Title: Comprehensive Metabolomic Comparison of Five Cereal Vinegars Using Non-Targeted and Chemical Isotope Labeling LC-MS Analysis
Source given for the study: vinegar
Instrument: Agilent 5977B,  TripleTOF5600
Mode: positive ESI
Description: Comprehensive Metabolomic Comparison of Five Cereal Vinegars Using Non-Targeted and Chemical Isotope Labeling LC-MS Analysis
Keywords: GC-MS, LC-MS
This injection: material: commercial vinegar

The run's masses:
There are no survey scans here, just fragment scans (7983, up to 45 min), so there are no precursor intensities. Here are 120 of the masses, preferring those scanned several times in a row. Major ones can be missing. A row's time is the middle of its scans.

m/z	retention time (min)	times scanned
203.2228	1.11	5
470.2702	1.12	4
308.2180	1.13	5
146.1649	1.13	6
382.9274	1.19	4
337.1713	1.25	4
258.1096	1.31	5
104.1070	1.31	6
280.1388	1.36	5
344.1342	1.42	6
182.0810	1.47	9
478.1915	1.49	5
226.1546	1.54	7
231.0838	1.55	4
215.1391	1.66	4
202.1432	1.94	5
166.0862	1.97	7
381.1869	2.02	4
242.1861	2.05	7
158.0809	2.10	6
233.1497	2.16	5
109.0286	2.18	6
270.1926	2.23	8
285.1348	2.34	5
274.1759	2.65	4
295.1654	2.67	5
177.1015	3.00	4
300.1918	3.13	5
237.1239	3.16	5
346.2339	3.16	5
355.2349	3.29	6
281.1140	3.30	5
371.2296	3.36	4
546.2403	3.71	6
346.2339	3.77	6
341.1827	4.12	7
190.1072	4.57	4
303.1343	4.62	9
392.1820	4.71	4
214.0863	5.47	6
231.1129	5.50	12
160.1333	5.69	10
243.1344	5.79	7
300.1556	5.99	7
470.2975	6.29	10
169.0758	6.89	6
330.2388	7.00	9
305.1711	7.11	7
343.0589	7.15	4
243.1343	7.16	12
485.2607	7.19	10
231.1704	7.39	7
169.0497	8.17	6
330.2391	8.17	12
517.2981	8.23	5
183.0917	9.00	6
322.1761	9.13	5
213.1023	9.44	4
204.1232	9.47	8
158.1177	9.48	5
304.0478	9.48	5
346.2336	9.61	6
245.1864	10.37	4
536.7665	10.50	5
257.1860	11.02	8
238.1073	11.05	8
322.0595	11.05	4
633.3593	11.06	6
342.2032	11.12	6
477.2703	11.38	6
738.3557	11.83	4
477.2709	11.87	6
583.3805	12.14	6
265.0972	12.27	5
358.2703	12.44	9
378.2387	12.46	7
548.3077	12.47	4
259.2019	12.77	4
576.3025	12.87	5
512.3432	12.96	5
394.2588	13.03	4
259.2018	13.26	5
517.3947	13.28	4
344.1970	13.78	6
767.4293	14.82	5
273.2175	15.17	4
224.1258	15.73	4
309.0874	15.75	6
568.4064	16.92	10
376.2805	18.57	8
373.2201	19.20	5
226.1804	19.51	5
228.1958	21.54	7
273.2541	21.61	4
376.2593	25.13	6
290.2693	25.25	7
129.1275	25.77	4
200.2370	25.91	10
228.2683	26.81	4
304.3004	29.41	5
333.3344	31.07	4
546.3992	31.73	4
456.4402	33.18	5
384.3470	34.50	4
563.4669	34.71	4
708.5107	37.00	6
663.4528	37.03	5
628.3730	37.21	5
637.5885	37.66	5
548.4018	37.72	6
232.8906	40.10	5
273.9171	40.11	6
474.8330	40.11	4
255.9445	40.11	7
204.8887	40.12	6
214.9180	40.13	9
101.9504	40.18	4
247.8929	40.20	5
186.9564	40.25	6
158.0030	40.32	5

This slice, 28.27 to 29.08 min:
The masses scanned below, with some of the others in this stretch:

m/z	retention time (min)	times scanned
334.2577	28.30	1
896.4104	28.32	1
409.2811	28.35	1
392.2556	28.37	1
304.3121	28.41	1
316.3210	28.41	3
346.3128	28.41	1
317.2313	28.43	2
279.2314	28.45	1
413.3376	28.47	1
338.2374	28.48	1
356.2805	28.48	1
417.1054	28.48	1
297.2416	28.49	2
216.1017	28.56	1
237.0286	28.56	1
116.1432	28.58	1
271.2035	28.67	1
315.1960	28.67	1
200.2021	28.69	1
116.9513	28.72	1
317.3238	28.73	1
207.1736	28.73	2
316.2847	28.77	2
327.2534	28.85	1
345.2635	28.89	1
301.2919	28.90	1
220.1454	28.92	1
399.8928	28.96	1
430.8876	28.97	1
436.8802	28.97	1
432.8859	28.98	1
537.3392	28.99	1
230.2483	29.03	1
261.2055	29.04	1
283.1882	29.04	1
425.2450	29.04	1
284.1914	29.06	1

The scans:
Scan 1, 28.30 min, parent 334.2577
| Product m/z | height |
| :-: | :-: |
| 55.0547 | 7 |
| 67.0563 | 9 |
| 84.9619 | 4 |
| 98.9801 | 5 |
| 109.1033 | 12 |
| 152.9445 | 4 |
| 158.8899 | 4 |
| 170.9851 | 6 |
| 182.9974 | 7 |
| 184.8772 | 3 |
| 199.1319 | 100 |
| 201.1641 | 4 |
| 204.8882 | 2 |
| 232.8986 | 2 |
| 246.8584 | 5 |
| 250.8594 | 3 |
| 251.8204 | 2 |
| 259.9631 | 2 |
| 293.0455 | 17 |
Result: Tentative composition C17H36NO5+. This scan alone may not settle the call. Much of the strong signal is not assigned to this ion.

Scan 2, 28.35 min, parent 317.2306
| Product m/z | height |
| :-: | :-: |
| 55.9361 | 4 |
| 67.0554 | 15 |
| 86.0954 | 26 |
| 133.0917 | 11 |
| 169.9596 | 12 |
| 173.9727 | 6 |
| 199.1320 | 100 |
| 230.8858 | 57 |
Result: By mass alone: 86.0954 C5H12N+, 67.0554 C5H7+. Commonly read as 86.0954 (leucine or isoleucine immonium), though other structures fit. No confident formula. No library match.

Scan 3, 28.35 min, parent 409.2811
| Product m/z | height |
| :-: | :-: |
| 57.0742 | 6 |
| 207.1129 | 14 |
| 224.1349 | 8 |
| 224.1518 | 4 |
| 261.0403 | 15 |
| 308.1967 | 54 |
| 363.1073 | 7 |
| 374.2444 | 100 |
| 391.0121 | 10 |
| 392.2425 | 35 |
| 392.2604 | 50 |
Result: Tentative composition C21H37N4O4+. (p = 0.89).
Candidates for C21H33N3O4 [M+NH4]+, with the chance of each:
  CC(C)(C)C(=O)Nc1cc(NC(=O)C(C)(C)C)c(O)c(NC(=O)C(C)(C)C)c1 (in silico) (0.17)
  none of these (0.83)
Peaks:
  374.2444 C21H32N3O3+ loss of H2O + NH3
  308.1967 C16H26N3O3+ loss of C5H11NO
  207.1129 C11H15N2O2+

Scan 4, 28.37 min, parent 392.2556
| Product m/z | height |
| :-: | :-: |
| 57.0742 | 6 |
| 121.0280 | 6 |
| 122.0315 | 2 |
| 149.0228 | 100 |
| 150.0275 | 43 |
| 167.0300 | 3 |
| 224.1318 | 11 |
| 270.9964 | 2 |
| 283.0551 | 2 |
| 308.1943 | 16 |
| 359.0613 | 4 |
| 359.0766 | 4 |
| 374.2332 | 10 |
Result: Tentative composition C21H34N3O4+. Another ion of the same compound would help confirm this. (p = 0.76).
Peaks:
  149.0228 C8H5O3+
  121.0280 C7H5O2+

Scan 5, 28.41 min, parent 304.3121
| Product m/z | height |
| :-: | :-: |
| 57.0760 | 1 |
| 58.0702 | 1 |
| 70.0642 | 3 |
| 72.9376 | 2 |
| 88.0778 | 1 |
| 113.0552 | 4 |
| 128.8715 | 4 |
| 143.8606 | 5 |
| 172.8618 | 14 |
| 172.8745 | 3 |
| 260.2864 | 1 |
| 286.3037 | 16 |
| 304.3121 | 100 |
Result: Neutral losses: H2O to 286.3037. By mass alone: 70.0642 C4H8N+. Commonly read as 70.0642 (proline immonium), though other structures fit. No confident formula. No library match.

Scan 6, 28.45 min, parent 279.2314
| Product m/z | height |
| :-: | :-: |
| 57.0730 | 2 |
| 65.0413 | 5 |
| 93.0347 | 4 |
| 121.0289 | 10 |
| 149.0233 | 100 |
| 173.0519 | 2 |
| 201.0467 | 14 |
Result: Tentative composition C18H31O2+. This spectrum alone may not be enough to confirm it. Much of the strong signal is not assigned to this ion.

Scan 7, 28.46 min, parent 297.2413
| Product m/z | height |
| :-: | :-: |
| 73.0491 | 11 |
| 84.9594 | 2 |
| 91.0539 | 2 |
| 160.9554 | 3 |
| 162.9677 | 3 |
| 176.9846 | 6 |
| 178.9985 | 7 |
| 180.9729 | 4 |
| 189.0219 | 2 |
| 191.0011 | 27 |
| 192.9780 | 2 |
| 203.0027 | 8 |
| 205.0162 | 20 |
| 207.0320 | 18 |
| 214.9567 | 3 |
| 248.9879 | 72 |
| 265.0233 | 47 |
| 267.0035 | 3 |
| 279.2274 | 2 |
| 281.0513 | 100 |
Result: Likely siloxane background ion. (p = 0.95)

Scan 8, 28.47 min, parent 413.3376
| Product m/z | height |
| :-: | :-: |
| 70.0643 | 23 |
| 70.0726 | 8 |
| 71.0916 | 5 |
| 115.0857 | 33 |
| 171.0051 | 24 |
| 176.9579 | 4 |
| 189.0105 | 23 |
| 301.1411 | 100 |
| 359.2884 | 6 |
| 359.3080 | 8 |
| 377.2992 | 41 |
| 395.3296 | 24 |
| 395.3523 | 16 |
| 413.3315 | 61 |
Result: Neutral losses: H2O to 395.3296. By mass alone: 115.0857 C5H11N2O+, 70.0643 C4H8N+. Commonly read as 70.0643 (proline immonium), though other structures fit. No confident formula. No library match.

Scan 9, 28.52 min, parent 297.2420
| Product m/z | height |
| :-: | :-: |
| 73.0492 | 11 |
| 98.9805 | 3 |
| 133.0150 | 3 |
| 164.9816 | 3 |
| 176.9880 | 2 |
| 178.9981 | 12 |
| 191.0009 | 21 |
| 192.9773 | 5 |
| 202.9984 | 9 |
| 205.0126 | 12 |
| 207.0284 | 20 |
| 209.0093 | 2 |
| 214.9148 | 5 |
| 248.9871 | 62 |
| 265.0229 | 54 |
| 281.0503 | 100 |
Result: Likely siloxane background ion. (p = 0.95)

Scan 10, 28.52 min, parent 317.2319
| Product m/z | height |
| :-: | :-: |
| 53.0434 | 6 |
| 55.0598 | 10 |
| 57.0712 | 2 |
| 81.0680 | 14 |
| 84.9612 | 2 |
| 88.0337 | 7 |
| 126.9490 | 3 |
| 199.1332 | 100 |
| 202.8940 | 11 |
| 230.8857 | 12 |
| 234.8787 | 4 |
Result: Tentative composition C17H33O5+. (p = 0.52).
Candidates for C17H32O5 [M+H]+, with the chance of each:
  CC(C)OC(=O)CCCCCCCCCC(=O)OC(C)CO (in silico) (0.05)
  CCC1OC(OCCCCCCO)C(C)C(OC(C)=O)C1C (0.05)
  CC(=O)OCC1OC(OCCCCCCO)C(C)C(C)C1C (0.03)
  none of these (0.87)
Peaks:
  199.1332 C11H19O3+ loss of C6H14O2

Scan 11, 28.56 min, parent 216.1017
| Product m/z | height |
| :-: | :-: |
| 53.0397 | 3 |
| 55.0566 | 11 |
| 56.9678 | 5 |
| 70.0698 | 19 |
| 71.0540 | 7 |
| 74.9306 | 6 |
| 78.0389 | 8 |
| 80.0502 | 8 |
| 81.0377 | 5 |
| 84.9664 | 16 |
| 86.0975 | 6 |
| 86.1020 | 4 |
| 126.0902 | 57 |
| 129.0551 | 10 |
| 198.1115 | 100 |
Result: By mass alone: 86.0975 C5H12N+, 80.0502 C5H6N+. No confident formula. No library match.

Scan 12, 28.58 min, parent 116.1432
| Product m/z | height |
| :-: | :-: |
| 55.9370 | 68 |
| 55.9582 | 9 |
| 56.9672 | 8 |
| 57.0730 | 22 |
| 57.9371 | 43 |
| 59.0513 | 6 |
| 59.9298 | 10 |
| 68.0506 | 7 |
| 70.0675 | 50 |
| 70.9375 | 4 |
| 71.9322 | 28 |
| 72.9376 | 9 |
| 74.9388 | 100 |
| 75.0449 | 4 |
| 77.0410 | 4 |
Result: Tentative composition C7H18N+. Much of the strong signal is not assigned to this ion.

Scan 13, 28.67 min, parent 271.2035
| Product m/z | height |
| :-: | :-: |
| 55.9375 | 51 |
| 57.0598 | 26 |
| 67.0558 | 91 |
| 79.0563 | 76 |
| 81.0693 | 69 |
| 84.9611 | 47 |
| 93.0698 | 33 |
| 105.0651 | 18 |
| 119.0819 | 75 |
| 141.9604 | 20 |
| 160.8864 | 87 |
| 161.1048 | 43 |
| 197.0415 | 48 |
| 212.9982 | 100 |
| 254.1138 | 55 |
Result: By mass alone: 93.0698 C7H9+. No confident formula. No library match.

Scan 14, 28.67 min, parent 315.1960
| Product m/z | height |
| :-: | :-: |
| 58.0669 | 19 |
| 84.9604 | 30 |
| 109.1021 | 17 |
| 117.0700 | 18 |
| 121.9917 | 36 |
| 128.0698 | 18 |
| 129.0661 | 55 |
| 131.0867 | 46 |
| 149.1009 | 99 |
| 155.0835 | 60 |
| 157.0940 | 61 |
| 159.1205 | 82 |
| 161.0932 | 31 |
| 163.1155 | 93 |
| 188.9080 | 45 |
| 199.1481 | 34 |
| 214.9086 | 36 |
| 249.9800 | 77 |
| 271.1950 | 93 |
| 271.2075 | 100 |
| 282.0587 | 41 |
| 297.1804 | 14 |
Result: Tentative composition C20H27O3+. Much of the strong signal is not assigned to this ion.

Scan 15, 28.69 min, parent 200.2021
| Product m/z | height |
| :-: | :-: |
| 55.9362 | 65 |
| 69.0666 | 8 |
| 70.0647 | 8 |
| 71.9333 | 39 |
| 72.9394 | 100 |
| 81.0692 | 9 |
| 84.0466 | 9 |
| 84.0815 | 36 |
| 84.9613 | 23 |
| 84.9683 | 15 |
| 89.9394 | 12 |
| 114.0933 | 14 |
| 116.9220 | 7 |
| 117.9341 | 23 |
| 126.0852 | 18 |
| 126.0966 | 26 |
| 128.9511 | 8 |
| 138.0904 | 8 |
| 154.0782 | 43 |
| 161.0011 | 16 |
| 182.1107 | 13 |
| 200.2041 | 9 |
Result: By mass alone: 84.0815 C5H10N+, 70.0647 C4H8N+. Commonly read as 84.0815 (lysine or pipecolate immonium), though other structures fit. No confident formula. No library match.

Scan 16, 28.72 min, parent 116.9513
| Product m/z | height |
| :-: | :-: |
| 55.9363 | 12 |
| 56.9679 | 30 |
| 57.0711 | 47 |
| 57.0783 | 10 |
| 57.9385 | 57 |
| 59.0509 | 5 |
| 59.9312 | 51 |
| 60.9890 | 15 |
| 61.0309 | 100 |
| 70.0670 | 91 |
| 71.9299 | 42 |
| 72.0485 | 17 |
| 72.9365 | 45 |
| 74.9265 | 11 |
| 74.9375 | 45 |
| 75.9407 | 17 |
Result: Neutral losses: CH3NO to 71.9299. No confident formula. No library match.

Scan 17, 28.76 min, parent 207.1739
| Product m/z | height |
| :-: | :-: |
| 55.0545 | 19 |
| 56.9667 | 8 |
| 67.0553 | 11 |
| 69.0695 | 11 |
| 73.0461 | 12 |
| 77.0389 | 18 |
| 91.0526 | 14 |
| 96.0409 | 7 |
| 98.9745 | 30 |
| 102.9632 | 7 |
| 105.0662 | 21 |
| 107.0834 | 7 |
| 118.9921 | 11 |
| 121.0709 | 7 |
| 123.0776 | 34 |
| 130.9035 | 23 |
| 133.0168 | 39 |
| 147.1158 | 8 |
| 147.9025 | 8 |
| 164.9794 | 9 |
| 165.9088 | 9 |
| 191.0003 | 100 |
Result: Tentative composition C14H23O+. Much of the strong signal is not assigned to this ion.

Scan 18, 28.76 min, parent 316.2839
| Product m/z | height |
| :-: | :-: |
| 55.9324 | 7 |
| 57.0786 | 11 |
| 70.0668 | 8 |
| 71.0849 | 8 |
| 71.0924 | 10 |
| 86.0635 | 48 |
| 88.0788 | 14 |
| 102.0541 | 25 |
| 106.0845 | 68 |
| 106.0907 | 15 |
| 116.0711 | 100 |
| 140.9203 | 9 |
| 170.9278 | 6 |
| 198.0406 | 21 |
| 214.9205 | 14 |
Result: By mass alone: 116.0711 C5H10NO2+, 102.0541 C4H8NO2+, 71.0849 C5H11+. No confident formula. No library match.

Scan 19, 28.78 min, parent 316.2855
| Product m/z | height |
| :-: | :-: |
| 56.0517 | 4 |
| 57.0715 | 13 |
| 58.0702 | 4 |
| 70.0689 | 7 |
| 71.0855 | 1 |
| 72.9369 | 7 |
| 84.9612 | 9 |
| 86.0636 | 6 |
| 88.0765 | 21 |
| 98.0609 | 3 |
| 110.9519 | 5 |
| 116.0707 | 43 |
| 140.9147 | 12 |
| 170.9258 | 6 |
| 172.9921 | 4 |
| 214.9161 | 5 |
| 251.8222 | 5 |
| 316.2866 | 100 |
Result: Likely formula C18H37NO3 ([M+H]+, ion C18H38NO3+).

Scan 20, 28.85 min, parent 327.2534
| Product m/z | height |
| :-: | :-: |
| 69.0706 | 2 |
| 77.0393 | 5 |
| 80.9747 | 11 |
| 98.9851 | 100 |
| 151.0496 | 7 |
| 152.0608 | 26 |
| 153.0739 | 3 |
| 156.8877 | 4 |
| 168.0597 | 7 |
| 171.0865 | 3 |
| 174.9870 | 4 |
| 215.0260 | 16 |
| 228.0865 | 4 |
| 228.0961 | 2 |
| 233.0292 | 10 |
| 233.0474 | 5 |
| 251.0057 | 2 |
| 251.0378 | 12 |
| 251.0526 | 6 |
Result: Tentative composition C19H35O4+. Another ion of the same compound would help confirm this. Much of the strong signal is not assigned to this ion.

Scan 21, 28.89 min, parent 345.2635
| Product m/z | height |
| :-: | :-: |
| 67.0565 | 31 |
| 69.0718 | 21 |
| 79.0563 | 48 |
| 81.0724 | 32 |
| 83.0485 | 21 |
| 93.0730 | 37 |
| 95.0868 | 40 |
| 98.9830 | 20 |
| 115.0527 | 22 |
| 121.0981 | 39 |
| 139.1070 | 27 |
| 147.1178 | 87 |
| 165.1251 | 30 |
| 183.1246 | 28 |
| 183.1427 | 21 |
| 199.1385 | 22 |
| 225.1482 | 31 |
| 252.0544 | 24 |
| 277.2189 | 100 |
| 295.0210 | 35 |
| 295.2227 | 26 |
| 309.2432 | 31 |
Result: Tentative composition C19H37O5+. Much of the strong signal is not assigned to this ion.

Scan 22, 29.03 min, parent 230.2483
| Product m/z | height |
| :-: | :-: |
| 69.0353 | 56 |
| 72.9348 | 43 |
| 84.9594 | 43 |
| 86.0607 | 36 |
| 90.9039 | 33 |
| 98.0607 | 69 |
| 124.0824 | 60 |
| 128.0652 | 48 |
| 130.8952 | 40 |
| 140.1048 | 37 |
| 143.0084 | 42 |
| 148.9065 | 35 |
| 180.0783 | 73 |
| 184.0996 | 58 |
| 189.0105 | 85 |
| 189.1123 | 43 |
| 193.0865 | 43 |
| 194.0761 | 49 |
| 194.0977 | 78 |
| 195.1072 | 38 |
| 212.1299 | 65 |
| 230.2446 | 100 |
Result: No confident formula. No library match.

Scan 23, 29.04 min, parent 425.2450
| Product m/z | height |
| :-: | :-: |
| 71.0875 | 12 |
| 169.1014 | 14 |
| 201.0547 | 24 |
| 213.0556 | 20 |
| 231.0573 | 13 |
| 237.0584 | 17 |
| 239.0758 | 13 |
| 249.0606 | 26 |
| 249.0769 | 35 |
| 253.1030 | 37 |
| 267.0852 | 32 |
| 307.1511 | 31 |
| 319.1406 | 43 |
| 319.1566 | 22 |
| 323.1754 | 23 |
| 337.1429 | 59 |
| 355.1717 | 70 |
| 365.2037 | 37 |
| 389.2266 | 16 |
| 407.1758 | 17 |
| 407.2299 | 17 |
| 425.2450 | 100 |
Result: Neutral losses: 2 H2O to 389.2266. By mass alone: 169.1014 C13H13+. No confident formula. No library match.

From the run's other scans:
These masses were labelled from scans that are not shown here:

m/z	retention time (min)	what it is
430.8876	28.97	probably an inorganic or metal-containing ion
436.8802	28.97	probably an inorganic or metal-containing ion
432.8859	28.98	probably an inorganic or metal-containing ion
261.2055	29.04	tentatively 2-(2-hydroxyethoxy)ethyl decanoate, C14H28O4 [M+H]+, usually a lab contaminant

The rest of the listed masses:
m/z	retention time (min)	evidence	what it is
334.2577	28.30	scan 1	tentatively C17H36NO5+ (the spectrum may be mixed)
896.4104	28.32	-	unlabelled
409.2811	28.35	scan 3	tentatively C21H37N4O4+
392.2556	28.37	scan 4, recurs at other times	tentatively C21H34N3O4+ (perhaps background, or a peak's tail)
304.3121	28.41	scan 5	unlabelled
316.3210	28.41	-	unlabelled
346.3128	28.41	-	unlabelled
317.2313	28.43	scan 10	tentatively C17H33O5+
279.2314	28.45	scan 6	tentatively C18H31O2+ (the spectrum may be mixed)
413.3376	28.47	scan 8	unlabelled
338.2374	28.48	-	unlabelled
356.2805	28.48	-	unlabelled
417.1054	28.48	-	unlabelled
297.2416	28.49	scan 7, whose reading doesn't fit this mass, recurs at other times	unlabelled (perhaps background, or a peak's tail)
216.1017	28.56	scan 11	unlabelled
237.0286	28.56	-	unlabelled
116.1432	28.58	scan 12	tentatively C7H18N+ (the spectrum may be mixed)
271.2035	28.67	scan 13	unlabelled
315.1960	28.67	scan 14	tentatively C20H27O3+ (the spectrum may be mixed)
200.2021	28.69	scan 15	unlabelled
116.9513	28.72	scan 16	unlabelled
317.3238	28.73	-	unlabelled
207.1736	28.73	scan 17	tentatively C14H23O+ (the spectrum may be mixed)
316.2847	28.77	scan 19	probably C18H37NO3 [M+H]+
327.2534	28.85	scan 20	tentatively C19H35O4+ (the spectrum may be mixed)
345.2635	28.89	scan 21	tentatively C19H37O5+ (the spectrum may be mixed)
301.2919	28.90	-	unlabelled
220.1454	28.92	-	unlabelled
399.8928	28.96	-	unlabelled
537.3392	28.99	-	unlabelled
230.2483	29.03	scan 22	unlabelled
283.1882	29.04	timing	probably [M+Na]+ of the molecule that gives 261.2055 (tentatively 2-(2-hydroxyethoxy)ethyl decanoate), usually a lab contaminant
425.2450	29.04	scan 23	unlabelled
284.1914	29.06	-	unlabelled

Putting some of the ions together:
- At 29.04 min, 2 masses probably come from one molecule, tentatively 2-(2-hydroxyethoxy)ethyl decanoate (C14H28O4), usually a lab contaminant: 261.2055 [M+H]+ and 283.1882 [M+Na]+.